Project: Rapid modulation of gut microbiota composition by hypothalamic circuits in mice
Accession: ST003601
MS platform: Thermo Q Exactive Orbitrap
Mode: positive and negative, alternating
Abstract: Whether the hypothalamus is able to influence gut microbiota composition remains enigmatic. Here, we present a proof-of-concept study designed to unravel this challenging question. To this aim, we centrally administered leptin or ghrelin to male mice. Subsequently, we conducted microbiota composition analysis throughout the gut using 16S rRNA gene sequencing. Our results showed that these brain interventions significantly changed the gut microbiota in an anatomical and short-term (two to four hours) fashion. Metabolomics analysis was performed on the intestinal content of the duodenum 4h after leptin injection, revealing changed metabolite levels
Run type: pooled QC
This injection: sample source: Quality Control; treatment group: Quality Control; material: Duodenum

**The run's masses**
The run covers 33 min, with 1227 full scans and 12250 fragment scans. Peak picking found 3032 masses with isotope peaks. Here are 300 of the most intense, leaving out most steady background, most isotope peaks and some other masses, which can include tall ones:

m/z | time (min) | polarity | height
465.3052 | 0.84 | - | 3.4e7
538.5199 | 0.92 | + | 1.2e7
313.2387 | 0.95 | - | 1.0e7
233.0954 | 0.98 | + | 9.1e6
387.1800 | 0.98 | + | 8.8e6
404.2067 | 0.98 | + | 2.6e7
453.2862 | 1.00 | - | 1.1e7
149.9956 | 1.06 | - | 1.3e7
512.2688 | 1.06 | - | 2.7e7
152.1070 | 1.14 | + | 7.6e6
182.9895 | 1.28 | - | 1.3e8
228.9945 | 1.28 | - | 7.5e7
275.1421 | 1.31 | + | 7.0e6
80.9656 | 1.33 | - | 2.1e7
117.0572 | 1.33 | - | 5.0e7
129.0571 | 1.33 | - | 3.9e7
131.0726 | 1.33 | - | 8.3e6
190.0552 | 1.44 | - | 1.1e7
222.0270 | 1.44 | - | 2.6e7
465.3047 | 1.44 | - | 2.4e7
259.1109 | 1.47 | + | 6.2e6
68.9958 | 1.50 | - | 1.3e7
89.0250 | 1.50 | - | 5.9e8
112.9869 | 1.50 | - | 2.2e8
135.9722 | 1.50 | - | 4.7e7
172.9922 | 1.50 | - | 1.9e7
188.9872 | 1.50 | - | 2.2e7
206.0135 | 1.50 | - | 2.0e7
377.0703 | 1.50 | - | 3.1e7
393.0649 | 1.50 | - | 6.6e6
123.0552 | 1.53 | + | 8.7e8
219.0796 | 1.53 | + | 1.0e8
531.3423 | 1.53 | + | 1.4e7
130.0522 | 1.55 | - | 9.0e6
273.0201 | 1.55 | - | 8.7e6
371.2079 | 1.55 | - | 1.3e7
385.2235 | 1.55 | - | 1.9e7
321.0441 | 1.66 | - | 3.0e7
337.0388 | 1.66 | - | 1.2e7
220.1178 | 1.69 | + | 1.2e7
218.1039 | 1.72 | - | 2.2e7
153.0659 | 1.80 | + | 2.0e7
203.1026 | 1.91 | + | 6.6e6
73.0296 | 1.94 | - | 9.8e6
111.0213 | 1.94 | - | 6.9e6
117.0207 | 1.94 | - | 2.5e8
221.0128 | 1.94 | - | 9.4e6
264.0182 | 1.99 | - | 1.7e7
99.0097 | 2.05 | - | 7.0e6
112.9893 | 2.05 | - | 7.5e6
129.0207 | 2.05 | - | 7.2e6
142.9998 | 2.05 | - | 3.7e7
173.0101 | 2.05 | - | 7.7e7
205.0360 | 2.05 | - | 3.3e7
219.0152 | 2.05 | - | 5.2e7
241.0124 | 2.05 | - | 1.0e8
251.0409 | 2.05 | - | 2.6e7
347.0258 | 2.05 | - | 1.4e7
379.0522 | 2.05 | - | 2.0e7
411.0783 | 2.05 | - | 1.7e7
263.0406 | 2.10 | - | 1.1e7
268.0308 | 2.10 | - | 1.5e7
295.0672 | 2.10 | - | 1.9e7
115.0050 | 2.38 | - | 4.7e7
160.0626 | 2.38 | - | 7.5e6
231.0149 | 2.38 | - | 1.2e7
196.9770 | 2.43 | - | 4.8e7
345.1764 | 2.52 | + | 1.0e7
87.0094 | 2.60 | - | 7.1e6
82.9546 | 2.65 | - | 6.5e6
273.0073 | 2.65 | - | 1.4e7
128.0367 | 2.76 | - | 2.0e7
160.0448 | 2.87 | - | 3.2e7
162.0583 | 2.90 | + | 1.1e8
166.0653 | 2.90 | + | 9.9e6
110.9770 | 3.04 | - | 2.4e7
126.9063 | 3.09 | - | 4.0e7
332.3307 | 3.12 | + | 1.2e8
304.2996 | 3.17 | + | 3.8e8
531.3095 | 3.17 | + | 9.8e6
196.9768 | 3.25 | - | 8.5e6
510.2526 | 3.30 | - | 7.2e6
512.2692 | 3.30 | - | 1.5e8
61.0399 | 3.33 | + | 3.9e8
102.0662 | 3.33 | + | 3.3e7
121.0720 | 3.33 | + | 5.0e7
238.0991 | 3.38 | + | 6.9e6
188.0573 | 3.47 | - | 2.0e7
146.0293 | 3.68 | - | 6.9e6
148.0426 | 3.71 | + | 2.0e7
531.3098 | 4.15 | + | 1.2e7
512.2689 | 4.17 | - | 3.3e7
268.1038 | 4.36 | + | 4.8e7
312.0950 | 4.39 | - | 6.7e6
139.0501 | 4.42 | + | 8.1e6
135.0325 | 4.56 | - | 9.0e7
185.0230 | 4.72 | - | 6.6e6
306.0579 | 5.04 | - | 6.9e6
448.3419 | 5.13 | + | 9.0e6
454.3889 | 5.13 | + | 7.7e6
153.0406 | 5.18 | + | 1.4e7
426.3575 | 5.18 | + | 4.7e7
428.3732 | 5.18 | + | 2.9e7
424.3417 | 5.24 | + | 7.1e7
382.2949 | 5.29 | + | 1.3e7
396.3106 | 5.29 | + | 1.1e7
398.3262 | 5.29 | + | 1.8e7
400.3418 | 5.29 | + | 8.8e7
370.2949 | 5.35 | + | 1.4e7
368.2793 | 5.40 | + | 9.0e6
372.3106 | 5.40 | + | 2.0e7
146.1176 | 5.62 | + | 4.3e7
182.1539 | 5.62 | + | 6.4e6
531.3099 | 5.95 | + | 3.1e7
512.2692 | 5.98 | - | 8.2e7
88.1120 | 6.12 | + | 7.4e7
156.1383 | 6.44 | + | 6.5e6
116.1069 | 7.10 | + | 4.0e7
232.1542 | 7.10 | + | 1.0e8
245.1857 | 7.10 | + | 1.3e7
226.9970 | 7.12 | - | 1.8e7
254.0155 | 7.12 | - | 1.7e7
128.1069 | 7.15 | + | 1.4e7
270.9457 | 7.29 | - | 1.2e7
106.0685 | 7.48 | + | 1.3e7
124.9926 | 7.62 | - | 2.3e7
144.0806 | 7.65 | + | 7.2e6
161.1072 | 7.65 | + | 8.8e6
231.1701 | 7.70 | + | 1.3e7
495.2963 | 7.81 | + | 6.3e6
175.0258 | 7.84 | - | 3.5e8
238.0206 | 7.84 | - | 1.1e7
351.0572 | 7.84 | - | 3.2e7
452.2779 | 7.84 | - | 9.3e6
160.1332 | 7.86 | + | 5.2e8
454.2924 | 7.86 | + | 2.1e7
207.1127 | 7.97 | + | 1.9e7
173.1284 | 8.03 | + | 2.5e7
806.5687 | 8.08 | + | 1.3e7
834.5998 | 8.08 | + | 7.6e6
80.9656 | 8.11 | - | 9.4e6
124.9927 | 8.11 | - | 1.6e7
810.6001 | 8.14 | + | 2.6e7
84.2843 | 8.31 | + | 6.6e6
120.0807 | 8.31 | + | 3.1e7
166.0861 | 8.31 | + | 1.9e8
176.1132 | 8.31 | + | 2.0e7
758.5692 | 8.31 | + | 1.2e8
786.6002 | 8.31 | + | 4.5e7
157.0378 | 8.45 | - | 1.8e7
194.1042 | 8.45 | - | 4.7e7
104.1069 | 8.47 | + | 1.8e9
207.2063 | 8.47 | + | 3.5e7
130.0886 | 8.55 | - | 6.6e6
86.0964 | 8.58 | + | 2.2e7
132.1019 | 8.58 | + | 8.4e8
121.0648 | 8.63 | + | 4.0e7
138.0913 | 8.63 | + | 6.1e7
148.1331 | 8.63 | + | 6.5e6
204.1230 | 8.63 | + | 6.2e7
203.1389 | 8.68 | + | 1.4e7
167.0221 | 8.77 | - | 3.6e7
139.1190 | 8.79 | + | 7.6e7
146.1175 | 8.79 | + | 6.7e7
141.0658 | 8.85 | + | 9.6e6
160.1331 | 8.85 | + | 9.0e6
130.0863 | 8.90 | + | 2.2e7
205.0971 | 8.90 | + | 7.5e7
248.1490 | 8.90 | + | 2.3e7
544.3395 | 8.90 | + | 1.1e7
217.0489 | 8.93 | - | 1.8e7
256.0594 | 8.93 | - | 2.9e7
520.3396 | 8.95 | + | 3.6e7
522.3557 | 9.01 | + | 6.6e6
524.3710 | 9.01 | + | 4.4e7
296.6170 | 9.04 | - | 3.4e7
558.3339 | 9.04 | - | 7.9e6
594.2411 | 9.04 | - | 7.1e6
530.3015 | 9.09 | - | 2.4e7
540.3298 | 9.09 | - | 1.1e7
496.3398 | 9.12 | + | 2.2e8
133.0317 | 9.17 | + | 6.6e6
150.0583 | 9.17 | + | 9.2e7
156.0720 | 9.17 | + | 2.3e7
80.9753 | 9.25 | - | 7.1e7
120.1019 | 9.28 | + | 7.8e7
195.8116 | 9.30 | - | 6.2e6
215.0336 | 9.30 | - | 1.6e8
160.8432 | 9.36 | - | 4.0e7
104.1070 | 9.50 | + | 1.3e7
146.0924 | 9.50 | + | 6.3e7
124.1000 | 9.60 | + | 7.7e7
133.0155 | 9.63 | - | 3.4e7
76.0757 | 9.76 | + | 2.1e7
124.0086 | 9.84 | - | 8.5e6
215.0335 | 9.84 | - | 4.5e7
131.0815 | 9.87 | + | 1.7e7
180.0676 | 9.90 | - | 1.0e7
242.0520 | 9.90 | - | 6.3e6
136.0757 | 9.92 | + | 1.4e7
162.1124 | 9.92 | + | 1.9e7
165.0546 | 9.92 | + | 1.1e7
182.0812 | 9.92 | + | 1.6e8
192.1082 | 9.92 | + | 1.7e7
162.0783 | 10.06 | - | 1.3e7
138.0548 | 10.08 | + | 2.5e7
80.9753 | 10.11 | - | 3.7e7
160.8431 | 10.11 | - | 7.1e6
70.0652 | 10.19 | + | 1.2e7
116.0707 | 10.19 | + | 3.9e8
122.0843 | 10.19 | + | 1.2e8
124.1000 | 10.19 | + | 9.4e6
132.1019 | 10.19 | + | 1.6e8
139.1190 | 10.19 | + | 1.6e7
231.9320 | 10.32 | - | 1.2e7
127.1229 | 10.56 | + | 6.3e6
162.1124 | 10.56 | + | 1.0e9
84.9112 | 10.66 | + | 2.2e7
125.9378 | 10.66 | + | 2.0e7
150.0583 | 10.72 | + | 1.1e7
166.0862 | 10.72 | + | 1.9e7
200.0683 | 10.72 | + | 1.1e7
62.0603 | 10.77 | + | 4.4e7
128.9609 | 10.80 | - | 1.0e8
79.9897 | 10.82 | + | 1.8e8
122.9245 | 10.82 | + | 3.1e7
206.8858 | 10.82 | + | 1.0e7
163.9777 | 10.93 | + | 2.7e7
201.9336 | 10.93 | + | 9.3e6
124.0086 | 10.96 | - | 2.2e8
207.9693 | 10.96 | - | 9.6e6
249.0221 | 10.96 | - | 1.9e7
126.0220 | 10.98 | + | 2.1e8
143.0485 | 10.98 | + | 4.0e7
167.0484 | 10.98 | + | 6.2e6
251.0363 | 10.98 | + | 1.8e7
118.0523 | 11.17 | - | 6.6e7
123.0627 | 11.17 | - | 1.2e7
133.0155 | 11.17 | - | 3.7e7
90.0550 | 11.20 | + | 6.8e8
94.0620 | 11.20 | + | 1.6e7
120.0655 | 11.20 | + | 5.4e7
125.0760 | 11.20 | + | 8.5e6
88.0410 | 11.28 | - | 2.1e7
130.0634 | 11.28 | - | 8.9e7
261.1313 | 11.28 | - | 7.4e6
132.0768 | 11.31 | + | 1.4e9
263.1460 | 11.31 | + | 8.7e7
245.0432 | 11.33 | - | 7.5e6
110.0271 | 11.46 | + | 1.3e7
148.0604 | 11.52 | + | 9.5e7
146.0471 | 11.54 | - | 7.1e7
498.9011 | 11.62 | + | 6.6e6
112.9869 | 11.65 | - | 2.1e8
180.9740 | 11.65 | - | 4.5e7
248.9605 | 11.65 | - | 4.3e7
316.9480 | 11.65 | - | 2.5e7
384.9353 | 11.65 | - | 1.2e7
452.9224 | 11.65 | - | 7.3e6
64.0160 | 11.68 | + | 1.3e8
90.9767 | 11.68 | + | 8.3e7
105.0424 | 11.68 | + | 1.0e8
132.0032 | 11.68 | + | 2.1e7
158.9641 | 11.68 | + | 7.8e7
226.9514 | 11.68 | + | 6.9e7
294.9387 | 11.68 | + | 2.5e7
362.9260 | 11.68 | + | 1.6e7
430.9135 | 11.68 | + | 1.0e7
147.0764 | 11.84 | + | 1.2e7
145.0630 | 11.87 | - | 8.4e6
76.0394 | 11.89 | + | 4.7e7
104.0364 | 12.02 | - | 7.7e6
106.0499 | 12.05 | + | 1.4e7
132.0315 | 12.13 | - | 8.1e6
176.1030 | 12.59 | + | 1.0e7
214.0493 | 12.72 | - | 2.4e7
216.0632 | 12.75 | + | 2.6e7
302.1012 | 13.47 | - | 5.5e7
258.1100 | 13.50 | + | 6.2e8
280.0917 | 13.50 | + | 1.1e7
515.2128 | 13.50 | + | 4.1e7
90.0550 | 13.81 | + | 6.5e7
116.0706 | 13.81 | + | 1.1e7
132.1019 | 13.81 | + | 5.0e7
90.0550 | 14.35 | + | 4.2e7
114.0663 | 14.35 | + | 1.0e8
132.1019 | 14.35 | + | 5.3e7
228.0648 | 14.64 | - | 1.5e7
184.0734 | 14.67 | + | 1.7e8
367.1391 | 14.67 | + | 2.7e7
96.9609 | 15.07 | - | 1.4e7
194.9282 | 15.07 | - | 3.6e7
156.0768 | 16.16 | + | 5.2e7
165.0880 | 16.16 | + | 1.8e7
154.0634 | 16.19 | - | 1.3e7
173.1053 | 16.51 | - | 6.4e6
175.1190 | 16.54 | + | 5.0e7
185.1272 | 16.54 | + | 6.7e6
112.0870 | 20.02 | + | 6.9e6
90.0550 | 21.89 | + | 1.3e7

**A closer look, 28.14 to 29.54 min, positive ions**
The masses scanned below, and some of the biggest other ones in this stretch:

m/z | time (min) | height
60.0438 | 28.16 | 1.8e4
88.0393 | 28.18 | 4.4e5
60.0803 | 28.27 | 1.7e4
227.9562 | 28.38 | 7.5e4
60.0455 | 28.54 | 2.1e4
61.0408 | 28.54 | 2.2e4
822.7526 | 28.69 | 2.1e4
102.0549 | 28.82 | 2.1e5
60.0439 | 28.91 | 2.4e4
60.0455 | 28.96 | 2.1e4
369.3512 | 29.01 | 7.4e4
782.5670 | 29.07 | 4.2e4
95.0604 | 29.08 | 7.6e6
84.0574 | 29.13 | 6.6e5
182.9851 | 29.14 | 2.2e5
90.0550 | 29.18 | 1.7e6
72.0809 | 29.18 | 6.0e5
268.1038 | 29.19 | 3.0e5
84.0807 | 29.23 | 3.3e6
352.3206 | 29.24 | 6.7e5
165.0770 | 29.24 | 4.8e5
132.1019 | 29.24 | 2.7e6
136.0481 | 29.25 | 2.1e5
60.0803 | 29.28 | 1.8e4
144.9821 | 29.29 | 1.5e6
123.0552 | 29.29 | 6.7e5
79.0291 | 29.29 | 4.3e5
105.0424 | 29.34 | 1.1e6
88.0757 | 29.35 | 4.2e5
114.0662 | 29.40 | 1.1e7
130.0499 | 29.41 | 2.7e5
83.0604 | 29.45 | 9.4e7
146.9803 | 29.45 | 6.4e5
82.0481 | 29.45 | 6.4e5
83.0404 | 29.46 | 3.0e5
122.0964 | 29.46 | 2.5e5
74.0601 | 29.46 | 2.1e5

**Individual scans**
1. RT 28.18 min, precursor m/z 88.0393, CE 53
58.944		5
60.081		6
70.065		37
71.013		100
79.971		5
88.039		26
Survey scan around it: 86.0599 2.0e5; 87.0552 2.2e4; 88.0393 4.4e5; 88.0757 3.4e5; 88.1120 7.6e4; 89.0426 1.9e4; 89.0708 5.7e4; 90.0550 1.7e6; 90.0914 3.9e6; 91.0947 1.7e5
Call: The ion is C3H6NO2+.
Assigned peaks:
- 71.013: C3H3O2+ loss of NH3
- 88.039: precursor

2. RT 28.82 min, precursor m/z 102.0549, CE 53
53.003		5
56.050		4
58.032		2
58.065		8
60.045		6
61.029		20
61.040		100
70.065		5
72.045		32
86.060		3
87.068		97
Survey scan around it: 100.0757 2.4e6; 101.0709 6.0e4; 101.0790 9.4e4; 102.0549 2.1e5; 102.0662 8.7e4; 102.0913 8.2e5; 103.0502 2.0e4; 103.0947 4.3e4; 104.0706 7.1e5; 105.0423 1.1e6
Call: Likely formula C4H7NO2 ([M+H]+, ion C4H8NO2+). Some main peaks are unassigned, so the spectrum may be mixed. The spectrum may be mixed.

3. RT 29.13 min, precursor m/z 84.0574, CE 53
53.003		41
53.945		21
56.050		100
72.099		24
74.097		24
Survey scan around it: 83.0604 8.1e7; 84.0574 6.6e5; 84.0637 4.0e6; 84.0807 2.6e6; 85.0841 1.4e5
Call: Small ions: 56.050 C3H6N+. The spectrum may be mixed.

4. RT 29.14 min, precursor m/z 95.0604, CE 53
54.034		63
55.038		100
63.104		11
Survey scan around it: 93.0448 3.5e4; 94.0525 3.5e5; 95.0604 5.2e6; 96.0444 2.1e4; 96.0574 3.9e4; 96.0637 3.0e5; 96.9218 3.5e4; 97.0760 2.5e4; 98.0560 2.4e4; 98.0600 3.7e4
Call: The ion is C5H7N2+. Some main peaks are unassigned, so the spectrum may be mixed.

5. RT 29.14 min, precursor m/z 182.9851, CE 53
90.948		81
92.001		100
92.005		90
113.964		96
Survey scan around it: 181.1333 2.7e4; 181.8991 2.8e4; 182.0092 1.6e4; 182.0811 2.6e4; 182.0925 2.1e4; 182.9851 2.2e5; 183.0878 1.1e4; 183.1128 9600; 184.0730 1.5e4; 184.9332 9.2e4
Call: Likely inorganic or metal-containing ion. This scan alone may not settle the call.

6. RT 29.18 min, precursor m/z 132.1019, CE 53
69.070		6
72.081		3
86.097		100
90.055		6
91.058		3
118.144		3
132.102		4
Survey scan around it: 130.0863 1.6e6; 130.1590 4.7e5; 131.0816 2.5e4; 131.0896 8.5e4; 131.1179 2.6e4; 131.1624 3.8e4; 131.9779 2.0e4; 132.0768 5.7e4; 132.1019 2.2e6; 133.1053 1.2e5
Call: Tentatively Leucine, CC(C)CC(N)C(=O)O or a related isomer (C6H13NO2, [M+H]+). Likely class: Carboxylic acids and derivatives.
Assigned peaks:
- 69.070: C5H9+ loss of CH5NO2
- 86.097: C5H12N+ loss of CH2O2
- 90.055: C3H8NO2+ loss of C3H6
- 132.102: precursor
Possible structures for C6H13NO2 [M+H]+ (probability):
- Leucine, CC(C)CC(N)C(=O)O: 0.27
- Isoleucine, CCC(C)C(N)C(=O)O: 0.09
- not listed: 0.64

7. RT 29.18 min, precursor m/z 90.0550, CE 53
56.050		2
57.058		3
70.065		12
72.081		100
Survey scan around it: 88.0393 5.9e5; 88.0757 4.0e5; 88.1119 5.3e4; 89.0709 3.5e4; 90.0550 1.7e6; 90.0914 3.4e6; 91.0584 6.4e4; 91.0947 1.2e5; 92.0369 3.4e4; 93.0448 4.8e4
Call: The ion is C3H8NO2+. Some main peaks are unassigned, so the spectrum may be mixed. The spectrum may be mixed.

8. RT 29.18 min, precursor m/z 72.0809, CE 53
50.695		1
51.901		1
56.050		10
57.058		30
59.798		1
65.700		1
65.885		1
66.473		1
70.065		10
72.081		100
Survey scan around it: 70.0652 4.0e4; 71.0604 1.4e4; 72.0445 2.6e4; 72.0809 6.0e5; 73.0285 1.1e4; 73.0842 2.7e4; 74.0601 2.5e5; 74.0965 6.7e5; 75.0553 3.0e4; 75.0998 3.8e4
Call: The ion is C4H10N+.
Assigned peaks:
- 56.050: C3H6N+ loss of CH4
- 72.081: precursor

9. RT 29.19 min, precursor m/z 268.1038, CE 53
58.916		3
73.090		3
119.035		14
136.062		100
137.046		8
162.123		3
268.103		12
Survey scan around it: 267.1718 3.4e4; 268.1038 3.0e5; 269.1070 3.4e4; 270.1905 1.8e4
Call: Likely Adenosine, Nc1ncnc2c1ncn2C1OC(CO)C(O)C1O (C10H13N5O4, [M+H]+). Likely class: Purine nucleosides.
Assigned peaks:
- 119.035: C5H3N4+ loss of C5H11NO4
- 136.062: C5H6N5+ protonated adenine
- 137.046: C5H5N4O+ loss of C5H9NO3
- 268.103: precursor
Possible structures for C10H13N5O4 [M+H]+ (probability):
- Adenosine, Nc1ncnc2c1ncn2C1OC(CO)C(O)C1O: 0.84
- not listed: 0.16

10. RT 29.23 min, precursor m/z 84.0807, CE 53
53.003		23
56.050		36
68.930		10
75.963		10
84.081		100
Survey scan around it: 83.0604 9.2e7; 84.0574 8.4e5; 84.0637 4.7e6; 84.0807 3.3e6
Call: The ion is C5H10N+. Possibly formed in the source. The spectrum may be mixed.

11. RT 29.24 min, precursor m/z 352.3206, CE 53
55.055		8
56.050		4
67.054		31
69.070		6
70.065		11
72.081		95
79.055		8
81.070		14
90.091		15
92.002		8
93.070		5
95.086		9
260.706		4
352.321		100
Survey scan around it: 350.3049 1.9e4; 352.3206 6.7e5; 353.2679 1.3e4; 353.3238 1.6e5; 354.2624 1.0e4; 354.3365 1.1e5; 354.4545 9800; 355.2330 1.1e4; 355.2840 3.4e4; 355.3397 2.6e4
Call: Tentatively 2-(dimethylamino)ethyl (9Z,12Z)-octadeca-9,12-dienoate, CCCCCC=CCC=CCCCCCCCC(=O)OCCN(C)C or a related isomer (C22H41NO2, [M+H]+). Likely class: Fatty Acyls.
Assigned peaks:
- 55.055: C4H7+
- 56.050: C3H6N+
- 67.054: C5H7+
- 69.070: C5H9+
- 70.065: C4H8N+
- 72.081: C4H10N+
- 79.055: C6H7+
- 81.070: C6H9+
- 90.091: C4H12NO+
- 93.070: C7H9+
- 95.086: C7H11+
- 352.321: precursor

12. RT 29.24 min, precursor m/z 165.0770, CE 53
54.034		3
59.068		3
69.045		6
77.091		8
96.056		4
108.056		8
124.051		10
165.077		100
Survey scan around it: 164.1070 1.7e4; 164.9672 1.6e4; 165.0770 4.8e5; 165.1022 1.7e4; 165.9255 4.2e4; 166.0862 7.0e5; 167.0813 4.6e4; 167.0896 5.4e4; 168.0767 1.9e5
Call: Tentative composition C7H9N4O+. Likely class: Imidazopyrimidines.
Assigned peaks:
- 54.034: C3H4N+ loss of C4H5N3O
- 69.045: C3H5N2+ loss of C4H4N2O
- 96.056: C4H6N3+ loss of C3H3NO
- 108.056: C5H6N3+ loss of C2H3NO
- 124.051: C5H6N3O+ loss of C2H3N
- 165.077: precursor

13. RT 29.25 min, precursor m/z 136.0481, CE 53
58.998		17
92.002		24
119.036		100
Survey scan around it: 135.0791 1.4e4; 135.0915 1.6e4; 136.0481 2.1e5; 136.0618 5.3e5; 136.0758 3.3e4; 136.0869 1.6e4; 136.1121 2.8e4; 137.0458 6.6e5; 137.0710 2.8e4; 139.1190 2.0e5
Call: The ion is C4H7N3NaO+. This ion alone may not settle the call. The spectrum may be mixed.

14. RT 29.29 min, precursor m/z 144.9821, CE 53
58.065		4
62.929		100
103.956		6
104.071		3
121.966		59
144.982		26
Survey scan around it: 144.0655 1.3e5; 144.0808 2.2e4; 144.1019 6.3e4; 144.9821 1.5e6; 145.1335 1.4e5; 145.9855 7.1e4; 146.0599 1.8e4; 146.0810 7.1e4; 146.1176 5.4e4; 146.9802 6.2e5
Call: Likely inorganic or metal-containing ion.

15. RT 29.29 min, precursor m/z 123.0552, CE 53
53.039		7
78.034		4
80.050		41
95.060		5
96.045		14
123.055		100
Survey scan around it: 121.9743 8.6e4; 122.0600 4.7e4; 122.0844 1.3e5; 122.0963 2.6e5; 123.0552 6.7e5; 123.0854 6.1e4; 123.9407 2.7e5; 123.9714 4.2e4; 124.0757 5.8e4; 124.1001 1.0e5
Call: [M+H]+ of C6H6N2O; best candidate, uncertain: Nicotinamide, NC(=O)c1cccnc1. Likely class: Pyridines and derivatives.
Assigned peaks:
- 53.039: C4H5+ loss of C2H2N2O
- 78.034: C5H4N+ loss of CH3NO
- 80.050: C5H6N+ loss of HNCO
- 95.060: C5H7N2+ loss of CO
- 96.045: C5H6NO+ loss of HCN
- 123.055: precursor
Possible structures for C6H6N2O [M+H]+ (probability):
- Nicotinamide, NC(=O)c1cccnc1: 0.63
- not listed: 0.37

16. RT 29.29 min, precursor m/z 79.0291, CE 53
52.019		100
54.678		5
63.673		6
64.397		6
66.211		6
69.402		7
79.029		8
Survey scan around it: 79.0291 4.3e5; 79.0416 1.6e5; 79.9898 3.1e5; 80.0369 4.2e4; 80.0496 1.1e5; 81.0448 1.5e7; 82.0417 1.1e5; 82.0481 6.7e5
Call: Likely formula C4H2N2 ([M+H]+, ion C4H3N2+). This scan alone may not settle the call.
Assigned peaks:
- 52.019: C3H2N+ loss of HCN
- 79.029: precursor

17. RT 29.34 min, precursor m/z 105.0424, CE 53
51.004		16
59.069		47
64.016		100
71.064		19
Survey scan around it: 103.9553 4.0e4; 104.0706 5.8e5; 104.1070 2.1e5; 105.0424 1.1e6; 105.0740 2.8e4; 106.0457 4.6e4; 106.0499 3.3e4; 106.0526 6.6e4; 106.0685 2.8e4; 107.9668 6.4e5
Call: Tentative composition C4H6N2Na+.
Assigned peaks:
- 64.016: C2H3NNa+ loss of C2H3N

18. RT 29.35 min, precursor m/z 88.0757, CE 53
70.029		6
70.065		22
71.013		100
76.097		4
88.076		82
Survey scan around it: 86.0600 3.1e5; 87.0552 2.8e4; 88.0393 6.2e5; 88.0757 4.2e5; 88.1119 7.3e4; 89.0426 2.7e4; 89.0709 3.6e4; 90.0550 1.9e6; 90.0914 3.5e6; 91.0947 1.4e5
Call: The ion is C4H10NO+. This scan alone may not settle the call. The spectrum may be mixed.

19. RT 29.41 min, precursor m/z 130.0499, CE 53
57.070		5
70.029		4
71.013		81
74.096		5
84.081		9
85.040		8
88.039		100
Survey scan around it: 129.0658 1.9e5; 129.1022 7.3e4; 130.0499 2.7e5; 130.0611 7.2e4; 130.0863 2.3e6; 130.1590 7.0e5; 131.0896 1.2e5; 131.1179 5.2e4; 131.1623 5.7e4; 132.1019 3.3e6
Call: Likely formula C5H7NO3 ([M+H]+, ion C5H8NO3+). The spectrum may be mixed.
Assigned peaks:
- 70.029: C3H4NO+ loss of C2H4O2
- 71.013: C3H3O2+ loss of C2H5NO
- 88.039: C3H6NO2+ loss of C2H2O

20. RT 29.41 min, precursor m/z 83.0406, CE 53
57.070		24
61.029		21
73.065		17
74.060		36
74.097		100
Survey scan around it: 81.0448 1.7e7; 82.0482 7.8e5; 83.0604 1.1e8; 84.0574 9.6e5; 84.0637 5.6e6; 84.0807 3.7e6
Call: No annotation. The spectrum may be mixed.

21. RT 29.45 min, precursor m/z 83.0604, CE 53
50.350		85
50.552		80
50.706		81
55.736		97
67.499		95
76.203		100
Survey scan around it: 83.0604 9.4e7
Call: The ion is C4H7N2+. This scan alone may not settle the call. Some main peaks are unassigned, so the spectrum may be mixed.

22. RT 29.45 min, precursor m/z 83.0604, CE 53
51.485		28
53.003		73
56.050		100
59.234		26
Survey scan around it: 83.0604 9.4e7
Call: Likely formula C4H6N2 ([M+H]+, ion C4H7N2+). Some main peaks are unassigned, so the spectrum may be mixed.

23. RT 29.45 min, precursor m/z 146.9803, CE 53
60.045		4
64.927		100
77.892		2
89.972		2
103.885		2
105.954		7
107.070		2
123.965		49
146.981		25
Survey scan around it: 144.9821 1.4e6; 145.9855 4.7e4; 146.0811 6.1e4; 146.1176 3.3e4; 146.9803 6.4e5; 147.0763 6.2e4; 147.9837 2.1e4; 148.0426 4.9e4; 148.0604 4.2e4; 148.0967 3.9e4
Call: Likely inorganic or metal-containing ion.

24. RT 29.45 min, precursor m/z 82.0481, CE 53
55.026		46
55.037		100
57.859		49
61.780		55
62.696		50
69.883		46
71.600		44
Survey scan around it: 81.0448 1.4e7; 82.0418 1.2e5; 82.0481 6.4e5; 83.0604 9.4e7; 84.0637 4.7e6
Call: The ion is C4H5N2+. The selected precursor is its M+1 isotope peak.

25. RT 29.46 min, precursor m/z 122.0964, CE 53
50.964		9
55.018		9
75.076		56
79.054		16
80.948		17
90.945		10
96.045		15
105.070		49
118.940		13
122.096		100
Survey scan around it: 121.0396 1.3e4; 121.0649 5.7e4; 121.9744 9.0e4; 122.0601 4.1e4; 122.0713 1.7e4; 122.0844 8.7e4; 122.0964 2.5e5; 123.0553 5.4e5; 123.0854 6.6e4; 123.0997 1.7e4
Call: The ion is C8H12N+.

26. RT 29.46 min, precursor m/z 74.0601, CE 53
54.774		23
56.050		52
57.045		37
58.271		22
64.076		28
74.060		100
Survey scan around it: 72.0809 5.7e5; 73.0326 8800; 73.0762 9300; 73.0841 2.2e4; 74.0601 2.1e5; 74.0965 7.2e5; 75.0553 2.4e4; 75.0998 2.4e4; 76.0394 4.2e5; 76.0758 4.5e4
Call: Likely formula C3H7NO ([M+H]+, ion C3H8NO+). The spectrum may be mixed.

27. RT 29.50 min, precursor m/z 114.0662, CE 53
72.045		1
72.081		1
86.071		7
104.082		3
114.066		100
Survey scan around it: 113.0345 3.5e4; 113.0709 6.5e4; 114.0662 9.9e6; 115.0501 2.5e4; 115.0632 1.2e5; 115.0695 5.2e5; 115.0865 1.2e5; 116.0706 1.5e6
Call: Likely Creatinine, CN1CC(=O)NC1=N (C4H7N3O, [M+H]+).
Assigned peaks:
- 72.045: C3H6NO+ loss of CH2N2
- 86.071: C3H8N3+ loss of CO
- 114.066: precursor
Possible structures (probability):
- Creatinine, CN1CC(=O)NC1=N as [M+H]+: 0.71
- Creatine, CN(CC(=O)O)C(=N)N as [M+H-H2O]+: 0.05
- not listed: 0.24

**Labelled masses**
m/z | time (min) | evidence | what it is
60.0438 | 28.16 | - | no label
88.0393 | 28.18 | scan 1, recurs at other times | C3H6NO2+ (perhaps background, or a peak's tail)
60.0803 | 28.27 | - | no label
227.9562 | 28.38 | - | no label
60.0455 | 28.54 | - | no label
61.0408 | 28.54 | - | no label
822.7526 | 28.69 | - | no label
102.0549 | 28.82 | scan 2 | probably C4H7NO2 [M+H]+ (the spectrum may be mixed)
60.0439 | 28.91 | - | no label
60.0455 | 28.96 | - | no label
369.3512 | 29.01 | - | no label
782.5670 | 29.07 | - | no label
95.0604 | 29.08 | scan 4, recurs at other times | probably C5H7N2+ (the spectrum may be mixed) (perhaps background, or a peak's tail)
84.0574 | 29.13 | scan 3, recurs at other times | no label (perhaps background, or a peak's tail)
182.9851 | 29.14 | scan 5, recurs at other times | probably an inorganic or metal-containing ion (perhaps background, or a peak's tail)
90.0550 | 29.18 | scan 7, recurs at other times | probably C3H8NO2+ (the spectrum may be mixed) (perhaps background, or a peak's tail)
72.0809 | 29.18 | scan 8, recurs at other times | C4H10N+ (perhaps background, or a peak's tail)
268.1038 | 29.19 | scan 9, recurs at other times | likely Adenosine, C10H13N5O4 [M+H]+ (perhaps background, or a peak's tail)
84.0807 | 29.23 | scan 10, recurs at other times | probably C5H10N+ (the spectrum may be mixed) (perhaps background, or a peak's tail)
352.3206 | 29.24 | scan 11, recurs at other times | tentatively 2-(dimethylamino)ethyl (9Z,12Z)-octadeca-9,12-dienoate or an isomer, C22H41NO2 [M+H]+ (perhaps background, or a peak's tail)
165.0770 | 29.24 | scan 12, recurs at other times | tentatively C7H9N4O+ (perhaps background, or a peak's tail)
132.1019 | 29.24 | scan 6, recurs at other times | tentatively Leucine or an isomer, C6H13NO2 [M+H]+ (perhaps background, or a peak's tail)
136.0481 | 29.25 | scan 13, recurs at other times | probably C4H7N3NaO+ (the spectrum may be mixed) (perhaps background, or a peak's tail)
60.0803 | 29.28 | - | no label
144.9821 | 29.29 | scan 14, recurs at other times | probably an inorganic or metal-containing ion (perhaps background, or a peak's tail)
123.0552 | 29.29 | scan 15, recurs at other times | tentatively Nicotinamide, C6H6N2O [M+H]+ (perhaps background, or a peak's tail)
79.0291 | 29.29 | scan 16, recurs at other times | probably C4H2N2 [M+H]+ (perhaps background, or a peak's tail)
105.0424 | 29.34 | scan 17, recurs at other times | tentatively C4H6N2Na+ (perhaps background, or a peak's tail)
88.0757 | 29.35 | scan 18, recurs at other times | probably C4H10NO+ (the spectrum may be mixed) (perhaps background, or a peak's tail)
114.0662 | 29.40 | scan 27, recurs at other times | likely Creatinine, C4H7N3O [M+H]+ (perhaps background, or a peak's tail)
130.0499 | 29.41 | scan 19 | probably C5H7NO3 [M+H]+ (the spectrum may be mixed)
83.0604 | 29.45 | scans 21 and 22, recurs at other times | probably C4H6N2 [M+H]+ (the spectrum may be mixed) (perhaps background, or a peak's tail)
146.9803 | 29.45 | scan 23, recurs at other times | probably an inorganic or metal-containing ion (perhaps background, or a peak's tail)
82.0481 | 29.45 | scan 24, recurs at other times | perhaps an isotope peak of C4H5N2+ (perhaps background, or a peak's tail)
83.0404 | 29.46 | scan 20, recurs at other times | no label (perhaps background, or a peak's tail)
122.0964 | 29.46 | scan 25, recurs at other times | probably C8H12N+ (perhaps background, or a peak's tail)
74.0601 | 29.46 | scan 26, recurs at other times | probably C3H7NO [M+H]+ (the spectrum may be mixed) (perhaps background, or a peak's tail)